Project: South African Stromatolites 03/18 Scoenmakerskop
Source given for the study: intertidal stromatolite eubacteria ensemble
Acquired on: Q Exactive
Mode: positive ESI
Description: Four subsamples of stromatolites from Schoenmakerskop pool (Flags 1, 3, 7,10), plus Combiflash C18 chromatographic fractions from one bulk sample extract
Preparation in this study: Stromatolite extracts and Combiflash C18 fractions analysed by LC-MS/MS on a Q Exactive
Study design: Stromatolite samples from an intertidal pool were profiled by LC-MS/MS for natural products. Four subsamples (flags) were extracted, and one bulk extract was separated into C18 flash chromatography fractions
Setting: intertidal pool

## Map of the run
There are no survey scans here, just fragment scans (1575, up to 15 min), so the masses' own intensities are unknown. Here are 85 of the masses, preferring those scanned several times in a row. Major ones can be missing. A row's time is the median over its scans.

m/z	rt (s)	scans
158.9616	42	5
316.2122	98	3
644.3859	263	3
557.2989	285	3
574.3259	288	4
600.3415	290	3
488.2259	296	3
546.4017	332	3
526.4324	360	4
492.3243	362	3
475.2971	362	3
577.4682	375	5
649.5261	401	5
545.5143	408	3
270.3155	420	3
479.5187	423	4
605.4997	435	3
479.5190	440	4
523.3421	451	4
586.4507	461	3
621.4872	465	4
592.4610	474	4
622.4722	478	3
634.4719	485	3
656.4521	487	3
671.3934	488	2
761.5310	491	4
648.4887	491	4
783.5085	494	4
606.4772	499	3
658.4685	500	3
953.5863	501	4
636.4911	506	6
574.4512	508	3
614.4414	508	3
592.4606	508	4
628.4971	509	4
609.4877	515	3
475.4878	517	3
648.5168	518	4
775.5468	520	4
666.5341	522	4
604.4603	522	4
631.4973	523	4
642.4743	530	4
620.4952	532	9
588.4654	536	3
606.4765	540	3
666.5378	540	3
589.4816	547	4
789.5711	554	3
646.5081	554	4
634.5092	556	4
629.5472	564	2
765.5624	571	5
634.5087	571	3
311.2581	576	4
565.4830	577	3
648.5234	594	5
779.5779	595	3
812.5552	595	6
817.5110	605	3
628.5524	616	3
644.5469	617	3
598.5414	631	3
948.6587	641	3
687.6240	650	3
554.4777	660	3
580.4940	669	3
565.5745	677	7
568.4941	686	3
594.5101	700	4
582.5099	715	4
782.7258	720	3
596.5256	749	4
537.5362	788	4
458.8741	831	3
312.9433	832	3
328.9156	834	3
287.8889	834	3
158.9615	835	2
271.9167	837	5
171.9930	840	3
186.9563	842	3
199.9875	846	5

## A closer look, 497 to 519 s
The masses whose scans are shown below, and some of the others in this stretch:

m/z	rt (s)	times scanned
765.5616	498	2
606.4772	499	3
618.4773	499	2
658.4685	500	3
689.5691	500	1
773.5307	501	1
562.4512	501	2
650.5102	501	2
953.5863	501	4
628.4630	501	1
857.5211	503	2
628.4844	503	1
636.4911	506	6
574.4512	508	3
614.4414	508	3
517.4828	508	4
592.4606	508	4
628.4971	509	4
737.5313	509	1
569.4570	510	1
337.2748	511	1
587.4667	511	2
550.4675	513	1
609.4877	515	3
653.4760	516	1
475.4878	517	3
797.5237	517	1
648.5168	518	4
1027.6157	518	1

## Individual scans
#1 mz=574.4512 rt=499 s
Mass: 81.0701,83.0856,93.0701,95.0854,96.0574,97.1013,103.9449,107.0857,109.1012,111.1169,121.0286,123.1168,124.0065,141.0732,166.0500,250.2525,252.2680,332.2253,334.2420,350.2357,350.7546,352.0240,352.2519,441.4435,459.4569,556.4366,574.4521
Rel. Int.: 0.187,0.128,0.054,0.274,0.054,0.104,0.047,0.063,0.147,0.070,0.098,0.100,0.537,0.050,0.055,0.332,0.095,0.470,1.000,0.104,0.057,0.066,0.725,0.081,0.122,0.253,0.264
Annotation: Composition C32H64NO5S+; not identified further. (p = 1.00).
Assigned peaks: 574.4521 C32H64NO5S+ (precursor); 352.2519 C17H38NO4S+; 350.2357 C17H36NO4S+; 334.2420 C17H36NO3S+; 332.2253 C17H34NO3S+; 252.2680 C17H34N+; 250.2525 C17H32N+; 166.0500 C8H8NO3+; 141.0732 C8H13S+; 124.0065 C2H6NO3S+; 121.0286 C7H5O2+; 111.1169 C8H15+; 109.1012 C8H13+; 107.0857 C8H11+; 97.1013 C7H13+; 95.0854 C7H11+; 93.0701 C7H9+; 83.0856 C6H11+; 81.0701 C6H9+

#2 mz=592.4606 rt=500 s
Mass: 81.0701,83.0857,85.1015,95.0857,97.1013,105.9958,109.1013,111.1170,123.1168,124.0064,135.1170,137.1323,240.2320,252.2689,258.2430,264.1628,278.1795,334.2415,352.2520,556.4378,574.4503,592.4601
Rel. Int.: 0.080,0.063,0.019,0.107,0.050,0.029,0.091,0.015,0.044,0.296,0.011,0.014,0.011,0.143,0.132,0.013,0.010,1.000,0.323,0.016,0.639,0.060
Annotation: Tentatively CC(C)CCCCCCCCCCCC(O)C(CS(=O)(=O)O)NC(=O)C(O)CCCCCCCCCCC(C)C or a related isomer (C32H65NO6S, [M+H]+). (p = 0.51).
Ranked candidates for C32H65NO6S [M+H]+: CC(C)CCCCCCCCCCCC(O)C(CS(=O)(=O)O)NC(=O)C(O)CCCCCCCCCCC(C)C 0.35; CCCCCCCCCCCCCCC(O)C(CS(=O)(=O)O)NC(=O)C(O)CCCCCCCCCCCCC 0.12; not listed 0.53
Assigned peaks: 592.4601 C32H66NO6S+ (precursor); 574.4503 C32H64NO5S+ (loss of H2O); 352.2520 C17H38NO4S+; 334.2415 C17H36NO3S+; 258.2430 C15H32NO2+; 252.2689 C17H34N+; 124.0064 C2H6NO3S+; 109.1013 C8H13+; 97.1013 C7H13+; 95.0857 C7H11+; 83.0857 C6H11+; 81.0701 C6H9+

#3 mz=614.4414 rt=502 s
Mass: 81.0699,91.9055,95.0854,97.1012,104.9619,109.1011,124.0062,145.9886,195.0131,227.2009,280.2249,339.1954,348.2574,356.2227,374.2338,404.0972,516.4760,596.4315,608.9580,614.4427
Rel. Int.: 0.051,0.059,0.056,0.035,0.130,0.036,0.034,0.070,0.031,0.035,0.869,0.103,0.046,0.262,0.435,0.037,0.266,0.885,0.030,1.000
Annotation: Elutes with scan 2, and the two masses fit one molecule, C32H65NO6S, as [M+H]+ there and [M+Na]+ here. The ion is then C32H65NNaO6S+.
Ranked candidates for C32H65NO6S [M+Na]+: CC(C)CCCCCCCCCCCC(O)C(CS(=O)(=O)O)NC(=O)C(O)CCCCCCCCCCC(C)C 0.19; not listed 0.81
Assigned peaks: 614.4427 C32H65NNaO6S+ (precursor); 596.4315 C32H63NNaO5S+ (loss of H2O); 516.4760 C32H63NNaO2+ (loss of H2O4S); 374.2338 C17H37NNaO4S+; 356.2227 C17H35NNaO3S+; 348.2574 C18H38NO3S+; 280.2249 C15H31NNaO2+; 145.9886 C2H5NNaO3S+; 109.1011 C8H13+; 104.9619 H2NaO3S+; 97.1012 C7H13+; 95.0854 C7H11+; 81.0699 C6H9+

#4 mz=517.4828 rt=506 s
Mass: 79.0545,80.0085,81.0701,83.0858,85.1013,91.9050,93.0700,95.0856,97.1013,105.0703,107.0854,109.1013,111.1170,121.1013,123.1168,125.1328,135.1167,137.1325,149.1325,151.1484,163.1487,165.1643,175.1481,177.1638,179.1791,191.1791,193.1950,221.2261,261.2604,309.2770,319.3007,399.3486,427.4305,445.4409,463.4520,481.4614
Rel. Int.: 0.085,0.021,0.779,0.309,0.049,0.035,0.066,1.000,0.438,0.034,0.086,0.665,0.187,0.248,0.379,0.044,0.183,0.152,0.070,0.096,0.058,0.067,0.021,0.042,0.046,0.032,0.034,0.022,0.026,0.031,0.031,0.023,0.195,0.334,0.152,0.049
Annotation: Likely formula C31H64O5 ([M+H]+, ion C31H65O5+). (p = 0.97).
Assigned peaks: 481.4614 C31H61O3+ (loss of 2 H2O); 463.4520 C31H59O2+ (loss of 3 H2O); 445.4409 C31H57O+; 427.4305 C31H55+; 179.1791 C13H23+; 177.1638 C13H21+; 165.1643 C12H21+; 163.1487 C12H19+; 151.1484 C11H19+; 149.1325 C11H17+; 137.1325 C10H17+; 135.1167 C10H15+; 125.1328 C9H17+; 111.1170 C8H15+; 109.1013 C8H13+; 107.0854 C8H11+; 97.1013 C7H13+; 95.0856 C7H11+; 93.0700 C7H9+; 85.1013 C6H13+; 83.0858 C6H11+; 81.0701 C6H9+; 79.0545 C6H7+

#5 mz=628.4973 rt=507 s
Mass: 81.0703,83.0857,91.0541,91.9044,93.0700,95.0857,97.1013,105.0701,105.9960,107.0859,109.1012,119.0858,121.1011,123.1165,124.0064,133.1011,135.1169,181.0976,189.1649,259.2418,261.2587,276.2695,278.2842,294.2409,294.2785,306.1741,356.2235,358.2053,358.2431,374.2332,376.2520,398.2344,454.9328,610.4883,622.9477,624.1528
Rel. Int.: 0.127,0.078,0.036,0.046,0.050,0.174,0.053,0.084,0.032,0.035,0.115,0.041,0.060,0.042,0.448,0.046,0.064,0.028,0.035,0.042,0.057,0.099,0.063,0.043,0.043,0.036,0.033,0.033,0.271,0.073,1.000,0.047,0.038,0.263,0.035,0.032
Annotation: Tentatively CCCCCCCCCCC=CCCC=CC(O)C(CS(=O)(=O)O)NC(=O)CCCCCCCCCCCCCCCC or a related isomer (C36H69NO5S, [M+H]+). (p = 0.53). Likely class: Fatty Acyls.
Assigned peaks: 610.4883 C36H68NO4S+ (loss of H2O); 376.2520 C19H38NO4S+; 294.2785 C19H36NO+; 278.2842 C19H36N+; 276.2695 C19H34N+; 261.2587 C19H33+; 259.2418 C19H31+; 135.1169 C10H15+; 133.1011 C10H13+; 124.0064 C2H6NO3S+; 119.0858 C9H11+; 109.1012 C8H13+; 105.0701 C8H9+; 97.1013 C7H13+; 95.0857 C7H11+; 93.0700 C7H9+; 83.0857 C6H11+; 81.0703 C6H9+

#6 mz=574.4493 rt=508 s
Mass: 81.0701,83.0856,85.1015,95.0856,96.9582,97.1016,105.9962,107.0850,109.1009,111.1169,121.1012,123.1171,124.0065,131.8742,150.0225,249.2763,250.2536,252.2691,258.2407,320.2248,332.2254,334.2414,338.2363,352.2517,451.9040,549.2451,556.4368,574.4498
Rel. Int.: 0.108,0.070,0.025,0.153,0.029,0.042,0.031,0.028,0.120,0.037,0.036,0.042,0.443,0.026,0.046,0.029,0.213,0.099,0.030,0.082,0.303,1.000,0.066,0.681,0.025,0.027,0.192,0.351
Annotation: Comes out with scan 2, and the two masses fit one molecule, C32H65NO6S, as [M+H]+ there and [M+H-H2O]+ here. From this scan alone: Tentatively CCCCCC=CCCCCCCCC(=O)NC(CS(=O)(=O)O)C(O)CCCCCCCCCCCCCC or a related isomer (C32H63NO5S, [M+H]+). (p = 0.52).
Ranked candidates for C32H63NO5S [M+H]+: CCCCCC=CCCCCCCCC(=O)NC(CS(=O)(=O)O)C(O)CCCCCCCCCCCCCC 0.13; not listed 0.87
Assigned peaks: 574.4498 C32H64NO5S+ (precursor); 352.2517 C17H38NO4S+; 338.2363 C16H36NO4S+; 334.2414 C17H36NO3S+; 332.2254 C17H34NO3S+; 320.2248 C16H34NO3S+; 252.2691 C17H34N+; 250.2536 C17H32N+; 150.0225 C4H8NO3S+; 124.0065 C2H6NO3S+; 109.1009 C8H13+; 97.1016 C7H13+; 95.0856 C7H11+; 83.0856 C6H11+; 81.0701 C6H9+

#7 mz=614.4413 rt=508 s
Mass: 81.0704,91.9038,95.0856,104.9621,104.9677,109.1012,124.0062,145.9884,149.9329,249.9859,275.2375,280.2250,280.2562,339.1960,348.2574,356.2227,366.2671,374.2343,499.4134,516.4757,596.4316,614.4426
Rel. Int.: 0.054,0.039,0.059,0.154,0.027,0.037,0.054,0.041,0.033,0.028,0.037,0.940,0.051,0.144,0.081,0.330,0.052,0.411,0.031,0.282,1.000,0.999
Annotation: Comes out with scan 2, and together they fit one molecule, C32H65NO6S, as [M+H]+ there and [M+Na]+ here. So this ion is probably C32H65NNaO6S+.
Ranked candidates for C32H65NO6S [M+Na]+: CC(C)CCCCCCCCCCCC(O)C(CS(=O)(=O)O)NC(=O)C(O)CCCCCCCCCCC(C)C 0.19; not listed 0.81
Assigned peaks: 614.4426 C32H65NNaO6S+ (precursor); 596.4316 C32H63NNaO5S+ (loss of H2O); 516.4757 C32H63NNaO2+ (loss of H2O4S); 374.2343 C17H37NNaO4S+; 366.2671 C18H40NO4S+; 356.2227 C17H35NNaO3S+; 348.2574 C18H38NO3S+; 339.1960 C17H32NaO3S+; 280.2250 C15H31NNaO2+; 145.9884 C2H5NNaO3S+; 124.0062 C2H6NO3S+; 104.9621 H2NaO3S+; 95.0856 C7H11+; 81.0704 C6H9+

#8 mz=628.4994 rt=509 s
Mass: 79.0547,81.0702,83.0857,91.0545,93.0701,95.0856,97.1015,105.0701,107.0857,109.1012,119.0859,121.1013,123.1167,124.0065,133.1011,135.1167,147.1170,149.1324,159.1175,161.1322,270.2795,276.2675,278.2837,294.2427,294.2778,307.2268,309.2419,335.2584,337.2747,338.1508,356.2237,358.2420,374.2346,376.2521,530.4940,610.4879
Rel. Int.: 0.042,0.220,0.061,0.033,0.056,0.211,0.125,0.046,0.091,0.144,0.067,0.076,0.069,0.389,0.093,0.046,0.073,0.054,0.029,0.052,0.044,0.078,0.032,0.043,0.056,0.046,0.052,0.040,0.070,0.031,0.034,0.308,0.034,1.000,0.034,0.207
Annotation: Tentatively CCCCCCCCCCC=CCCC=CC(O)C(CS(=O)(=O)O)NC(=O)CCCCCCCCCCCCCCCC or a related isomer (C36H69NO5S, [M+H]+). (p = 0.53).
Assigned peaks: 610.4879 C36H68NO4S+ (loss of H2O); 376.2521 C19H38NO4S+; 358.2420 C19H36NO3S+; 337.2747 C21H37O3+; 309.2419 C19H33O3+; 307.2268 C19H31O3+; 294.2427 C18H32NO2+; 270.2795 C17H36NO+; 161.1322 C12H17+; 149.1324 C11H17+; 147.1170 C11H15+; 135.1167 C10H15+; 133.1011 C10H13+; 124.0065 C2H6NO3S+; 119.0859 C9H11+; 109.1012 C8H13+; 107.0857 C8H11+; 105.0701 C8H9+; 97.1015 C7H13+; 95.0856 C7H11+; 93.0701 C7H9+; 83.0857 C6H11+; 81.0702 C6H9+; 79.0547 C6H7+

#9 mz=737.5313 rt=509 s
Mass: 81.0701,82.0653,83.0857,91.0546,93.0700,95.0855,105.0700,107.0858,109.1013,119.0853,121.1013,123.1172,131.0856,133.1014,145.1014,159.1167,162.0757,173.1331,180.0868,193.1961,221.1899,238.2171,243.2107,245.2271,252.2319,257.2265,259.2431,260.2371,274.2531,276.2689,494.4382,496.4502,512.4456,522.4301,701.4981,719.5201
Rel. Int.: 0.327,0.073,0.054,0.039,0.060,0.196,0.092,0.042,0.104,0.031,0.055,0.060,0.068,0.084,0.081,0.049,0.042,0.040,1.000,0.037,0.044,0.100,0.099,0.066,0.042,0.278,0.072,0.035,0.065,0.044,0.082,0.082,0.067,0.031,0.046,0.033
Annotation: Tentative formulas, best first: C41H73N2O9+ 0.83. The first would be C41H72N2O9 as [M+H]+. Assuming C41H73N2O9+: fragment formulas: 512.4456 C34H58NO2+, 496.4502 C34H58NO+, 276.2689 C19H34N+, 274.2531 C19H32N+, 259.2431 C19H31+, 257.2265 C19H29+, 252.2319 C16H30NO+, 245.2271 C18H29+, 243.2107 C18H27+, 238.2171 C15H28NO+, 221.1899 C15H25O+, 180.0868 C6H14NO5+, 162.0757 C6H12NO4+, 159.1167 C12H15+, 145.1014 C11H13+, 133.1014 C10H13+, 131.0856 C10H11+, 109.1013 C8H13+, 107.0858 C8H11+, 105.0700 C8H9+, 95.0855 C7H11+, 93.0700 C7H9+, 83.0857 C6H11+, 82.0653 C5H8N+, 81.0701 C6H9+.

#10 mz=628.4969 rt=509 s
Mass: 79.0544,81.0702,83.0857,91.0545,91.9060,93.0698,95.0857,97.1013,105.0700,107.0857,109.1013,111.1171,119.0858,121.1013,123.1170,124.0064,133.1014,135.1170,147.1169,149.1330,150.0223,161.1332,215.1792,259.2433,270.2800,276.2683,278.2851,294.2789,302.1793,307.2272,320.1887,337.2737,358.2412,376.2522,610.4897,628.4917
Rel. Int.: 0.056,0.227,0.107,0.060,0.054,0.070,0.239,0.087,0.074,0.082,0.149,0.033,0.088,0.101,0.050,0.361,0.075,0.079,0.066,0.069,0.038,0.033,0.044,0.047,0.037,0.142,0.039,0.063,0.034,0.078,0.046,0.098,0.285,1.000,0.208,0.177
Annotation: Tentatively CCCCCCCCCCC=CCCC=CC(O)C(CS(=O)(=O)O)NC(=O)CCCCCCCCCCCCCCCC or a related isomer (C36H69NO5S, [M+H]+). (p = 0.53).
Assigned peaks: 628.4917 C36H70NO5S+ (precursor); 376.2522 C19H38NO4S+; 358.2412 C19H36NO3S+; 337.2737 C21H37O3+; 320.1887 C15H30NO4S+; 307.2272 C19H31O3+; 294.2789 C19H36NO+; 276.2683 C19H34N+; 259.2433 C19H31+; 215.1792 C16H23+; 149.1330 C11H17+; 147.1169 C11H15+; 135.1170 C10H15+; 133.1014 C10H13+; 124.0064 C2H6NO3S+; 119.0858 C9H11+; 109.1013 C8H13+; 107.0857 C8H11+; 105.0700 C8H9+; 97.1013 C7H13+; 95.0857 C7H11+; 93.0698 C7H9+; 91.0545 C7H7+; 83.0857 C6H11+; 81.0702 C6H9+; 79.0544 C6H7+

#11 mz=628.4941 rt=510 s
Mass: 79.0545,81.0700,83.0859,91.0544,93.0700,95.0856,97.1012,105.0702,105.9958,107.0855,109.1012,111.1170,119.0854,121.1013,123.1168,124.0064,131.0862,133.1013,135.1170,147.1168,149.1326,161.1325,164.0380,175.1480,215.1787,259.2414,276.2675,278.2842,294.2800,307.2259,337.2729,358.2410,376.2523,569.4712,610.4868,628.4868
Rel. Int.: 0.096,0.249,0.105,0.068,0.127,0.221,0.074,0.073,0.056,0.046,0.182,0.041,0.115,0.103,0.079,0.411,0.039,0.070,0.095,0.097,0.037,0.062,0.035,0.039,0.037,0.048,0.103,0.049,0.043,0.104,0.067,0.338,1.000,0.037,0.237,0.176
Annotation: Tentatively CCCCCCCCCCC=CCCC=CC(O)C(CS(=O)(=O)O)NC(=O)CCCCCCCCCCCCCCCC or a related isomer (C36H69NO5S, [M+H]+). (p = 0.53). Likely class: Fatty Acyls.
Assigned peaks: 610.4868 C36H68NO4S+ (loss of H2O); 376.2523 C19H38NO4S+; 358.2410 C19H36NO3S+; 337.2729 C21H37O3+; 294.2800 C19H36NO+; 278.2842 C19H36N+; 259.2414 C19H31+; 161.1325 C12H17+; 147.1168 C11H15+; 135.1170 C10H15+; 133.1013 C10H13+; 124.0064 C2H6NO3S+; 119.0854 C9H11+; 111.1170 C8H15+; 109.1012 C8H13+; 107.0855 C8H11+; 105.9958 C2H4NO2S+; 105.0702 C8H9+; 97.1012 C7H13+; 95.0856 C7H11+; 93.0700 C7H9+; 91.0544 C7H7+; 83.0859 C6H11+; 81.0700 C6H9+; 79.0545 C6H7+

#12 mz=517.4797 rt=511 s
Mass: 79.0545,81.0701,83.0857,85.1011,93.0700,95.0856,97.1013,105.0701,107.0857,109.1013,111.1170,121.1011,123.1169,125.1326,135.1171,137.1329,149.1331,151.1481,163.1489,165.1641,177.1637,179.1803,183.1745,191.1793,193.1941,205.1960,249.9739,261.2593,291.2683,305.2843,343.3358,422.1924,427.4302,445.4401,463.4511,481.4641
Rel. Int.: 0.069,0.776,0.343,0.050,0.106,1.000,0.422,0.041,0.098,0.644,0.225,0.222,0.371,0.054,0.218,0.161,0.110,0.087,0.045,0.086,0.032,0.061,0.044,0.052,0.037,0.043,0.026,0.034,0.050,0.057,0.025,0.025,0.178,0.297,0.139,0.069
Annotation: Fragments with one fitting formula: 165.1641 C12H21+, 151.1481 C11H19+, 149.1331 C11H17+, 137.1329 C10H17+, 135.1171 C10H15+, 125.1326 C9H17+, 111.1170 C8H15+, 109.1013 C8H13+, 107.0857 C8H11+, 97.1013 C7H13+, 95.0856 C7H11+, 93.0700 C7H9+, 85.1011 C6H13+, 83.0857 C6H11+, 81.0701 C6H9+, 79.0545 C6H7+.

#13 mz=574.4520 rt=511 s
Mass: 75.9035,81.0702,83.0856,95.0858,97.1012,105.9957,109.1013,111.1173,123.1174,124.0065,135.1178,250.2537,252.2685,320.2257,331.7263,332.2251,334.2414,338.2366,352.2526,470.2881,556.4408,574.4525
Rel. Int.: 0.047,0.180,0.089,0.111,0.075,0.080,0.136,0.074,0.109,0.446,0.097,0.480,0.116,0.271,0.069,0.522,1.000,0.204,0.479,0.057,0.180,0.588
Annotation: Elutes with scan 2, and together they fit one molecule, C32H65NO6S, as [M+H]+ there and [M+H-H2O]+ here. Going by this scan only: Tentatively CCCCCC=CCCCCCCCC(=O)NC(CS(=O)(=O)O)C(O)CCCCCCCCCCCCCC or a related isomer (C32H63NO5S, [M+H]+). (p = 0.52).
Ranked candidates for C32H63NO5S [M+H]+: CCCCCC=CCCCCCCCC(=O)NC(CS(=O)(=O)O)C(O)CCCCCCCCCCCCCC 0.13; not listed 0.87
Assigned peaks: 574.4525 C32H64NO5S+ (precursor); 556.4408 C32H62NO4S+ (loss of H2O); 352.2526 C17H38NO4S+; 338.2366 C16H36NO4S+; 334.2414 C17H36NO3S+; 332.2251 C17H34NO3S+; 320.2257 C16H34NO3S+; 252.2685 C17H34N+; 250.2537 C17H32N+; 135.1178 C10H15+; 124.0065 C2H6NO3S+; 111.1173 C8H15+; 109.1013 C8H13+; 105.9957 C2H4NO2S+; 97.1012 C7H13+; 95.0858 C7H11+; 83.0856 C6H11+; 81.0702 C6H9+

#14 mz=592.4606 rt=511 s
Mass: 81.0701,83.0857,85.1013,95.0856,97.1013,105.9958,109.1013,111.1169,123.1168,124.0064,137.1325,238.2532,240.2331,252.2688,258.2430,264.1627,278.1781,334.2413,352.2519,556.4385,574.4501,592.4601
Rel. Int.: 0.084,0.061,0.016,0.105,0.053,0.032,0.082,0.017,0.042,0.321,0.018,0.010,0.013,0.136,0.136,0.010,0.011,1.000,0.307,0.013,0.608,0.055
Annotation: Composition C32H66NO6S+; not identified further. (p = 1.00).
Assigned peaks: 592.4601 C32H66NO6S+ (precursor); 574.4501 C32H64NO5S+ (loss of H2O); 352.2519 C17H38NO4S+; 334.2413 C17H36NO3S+; 258.2430 C15H32NO2+; 252.2688 C17H34N+; 124.0064 C2H6NO3S+; 109.1013 C8H13+; 97.1013 C7H13+; 95.0856 C7H11+; 83.0857 C6H11+; 81.0701 C6H9+

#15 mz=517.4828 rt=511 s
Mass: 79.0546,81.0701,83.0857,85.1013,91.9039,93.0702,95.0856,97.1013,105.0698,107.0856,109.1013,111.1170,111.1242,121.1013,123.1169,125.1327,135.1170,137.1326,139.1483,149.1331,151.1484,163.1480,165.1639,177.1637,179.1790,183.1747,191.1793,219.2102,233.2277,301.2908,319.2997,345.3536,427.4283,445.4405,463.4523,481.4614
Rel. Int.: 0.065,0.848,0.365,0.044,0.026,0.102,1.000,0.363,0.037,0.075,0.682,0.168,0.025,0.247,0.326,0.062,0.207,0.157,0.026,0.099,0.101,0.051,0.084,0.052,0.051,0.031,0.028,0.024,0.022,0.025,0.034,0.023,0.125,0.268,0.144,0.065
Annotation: Likely formula C31H64O5 ([M+H]+, ion C31H65O5+). (p = 0.97).
Assigned peaks: 481.4614 C31H61O3+ (loss of 2 H2O); 463.4523 C31H59O2+ (loss of 3 H2O); 445.4405 C31H57O+; 179.1790 C13H23+; 177.1637 C13H21+; 165.1639 C12H21+; 163.1480 C12H19+; 151.1484 C11H19+; 149.1331 C11H17+; 137.1326 C10H17+; 135.1170 C10H15+; 125.1327 C9H17+; 111.1170 C8H15+; 109.1013 C8H13+; 107.0856 C8H11+; 97.1013 C7H13+; 95.0856 C7H11+; 93.0702 C7H9+; 85.1013 C6H13+; 83.0857 C6H11+; 81.0701 C6H9+; 79.0546 C6H7+

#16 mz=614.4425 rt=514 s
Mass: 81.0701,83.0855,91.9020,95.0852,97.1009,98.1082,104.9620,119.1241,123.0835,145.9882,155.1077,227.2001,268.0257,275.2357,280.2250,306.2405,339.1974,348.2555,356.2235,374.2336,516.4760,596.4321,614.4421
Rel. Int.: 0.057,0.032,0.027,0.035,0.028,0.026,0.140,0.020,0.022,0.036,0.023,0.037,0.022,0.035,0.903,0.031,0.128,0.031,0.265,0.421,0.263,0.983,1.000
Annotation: This mass peaks at the same time as that of scan 2, and the two masses fit one molecule, C32H65NO6S, as [M+H]+ there and [M+Na]+ here. So this ion is probably C32H65NNaO6S+.
Ranked candidates for C32H65NO6S [M+Na]+: CC(C)CCCCCCCCCCCC(O)C(CS(=O)(=O)O)NC(=O)C(O)CCCCCCCCCCC(C)C 0.19; not listed 0.81
Assigned peaks: 614.4421 C32H65NNaO6S+ (precursor); 596.4321 C32H63NNaO5S+ (loss of H2O); 516.4760 C32H63NNaO2+ (loss of H2O4S); 374.2336 C17H37NNaO4S+; 356.2235 C17H35NNaO3S+; 339.1974 C17H32NaO3S+; 280.2250 C15H31NNaO2+; 104.9620 H2NaO3S+; 81.0701 C6H9+

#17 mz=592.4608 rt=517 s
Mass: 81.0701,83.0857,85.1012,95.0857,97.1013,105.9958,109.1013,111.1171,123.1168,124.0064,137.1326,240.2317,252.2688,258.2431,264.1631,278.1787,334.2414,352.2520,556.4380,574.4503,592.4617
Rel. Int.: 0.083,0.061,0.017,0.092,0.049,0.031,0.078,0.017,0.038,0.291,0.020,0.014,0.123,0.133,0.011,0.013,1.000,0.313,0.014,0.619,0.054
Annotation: Composition C32H66NO6S+; not identified further. (p = 0.99).
Assigned peaks: 592.4617 C32H66NO6S+ (precursor); 574.4503 C32H64NO5S+ (loss of H2O); 352.2520 C17H38NO4S+; 334.2414 C17H36NO3S+; 258.2431 C15H32NO2+; 252.2688 C17H34N+; 124.0064 C2H6NO3S+; 109.1013 C8H13+; 97.1013 C7H13+; 95.0857 C7H11+; 83.0857 C6H11+; 81.0701 C6H9+

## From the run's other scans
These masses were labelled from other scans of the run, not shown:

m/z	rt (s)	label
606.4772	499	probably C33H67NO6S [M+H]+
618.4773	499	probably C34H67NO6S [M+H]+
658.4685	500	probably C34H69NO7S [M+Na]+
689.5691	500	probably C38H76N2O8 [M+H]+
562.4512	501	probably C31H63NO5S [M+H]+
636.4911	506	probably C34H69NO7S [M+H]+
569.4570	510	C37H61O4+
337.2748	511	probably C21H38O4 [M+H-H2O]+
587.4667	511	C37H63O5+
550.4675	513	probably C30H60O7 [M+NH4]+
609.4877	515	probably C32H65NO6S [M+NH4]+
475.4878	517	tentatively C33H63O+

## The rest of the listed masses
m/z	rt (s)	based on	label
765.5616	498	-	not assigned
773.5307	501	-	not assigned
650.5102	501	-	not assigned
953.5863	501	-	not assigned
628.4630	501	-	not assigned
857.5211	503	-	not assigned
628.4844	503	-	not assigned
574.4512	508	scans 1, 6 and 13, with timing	tentatively CCCCCC=CCCCCCCCC(=O)NC(CS(=O)(=O)O)C(O)CCCCCCCCCCCCCC or an isomer, C32H63NO5S [M+H]+, though it may just be [M+H-H2O]+ of the molecule that gives 592.4606 (C32H65NO6S)
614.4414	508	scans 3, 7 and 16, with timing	probably [M+Na]+ of the molecule that gives 592.4606 (C32H65NO6S)
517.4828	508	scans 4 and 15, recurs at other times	probably C31H64O5 [M+H]+ (perhaps background, or a peak's tail)
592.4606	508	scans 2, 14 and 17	tentatively CC(C)CCCCCCCCCCCC(O)C(CS(=O)(=O)O)NC(=O)C(O)CCCCCCCCCCC(C)C or an isomer, C32H65NO6S [M+H]+
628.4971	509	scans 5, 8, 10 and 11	tentatively CCCCCCCCCCC=CCCC=CC(O)C(CS(=O)(=O)O)NC(=O)CCCCCCCCCCCCCCCC or an isomer, C36H69NO5S [M+H]+
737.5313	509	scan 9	not assigned
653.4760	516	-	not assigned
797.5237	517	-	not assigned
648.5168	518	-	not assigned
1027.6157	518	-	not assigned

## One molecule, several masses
- At 508 s, 2 masses probably come from one molecule, tentatively CC(C)CCCCCCCCCCCC(O)C(CS(=O)(=O)O)NC(=O)C(O)CCCCCCCCCCC(C)C or an isomer (C32H65NO6S): 592.4606 [M+H]+ and 614.4414 [M+Na]+.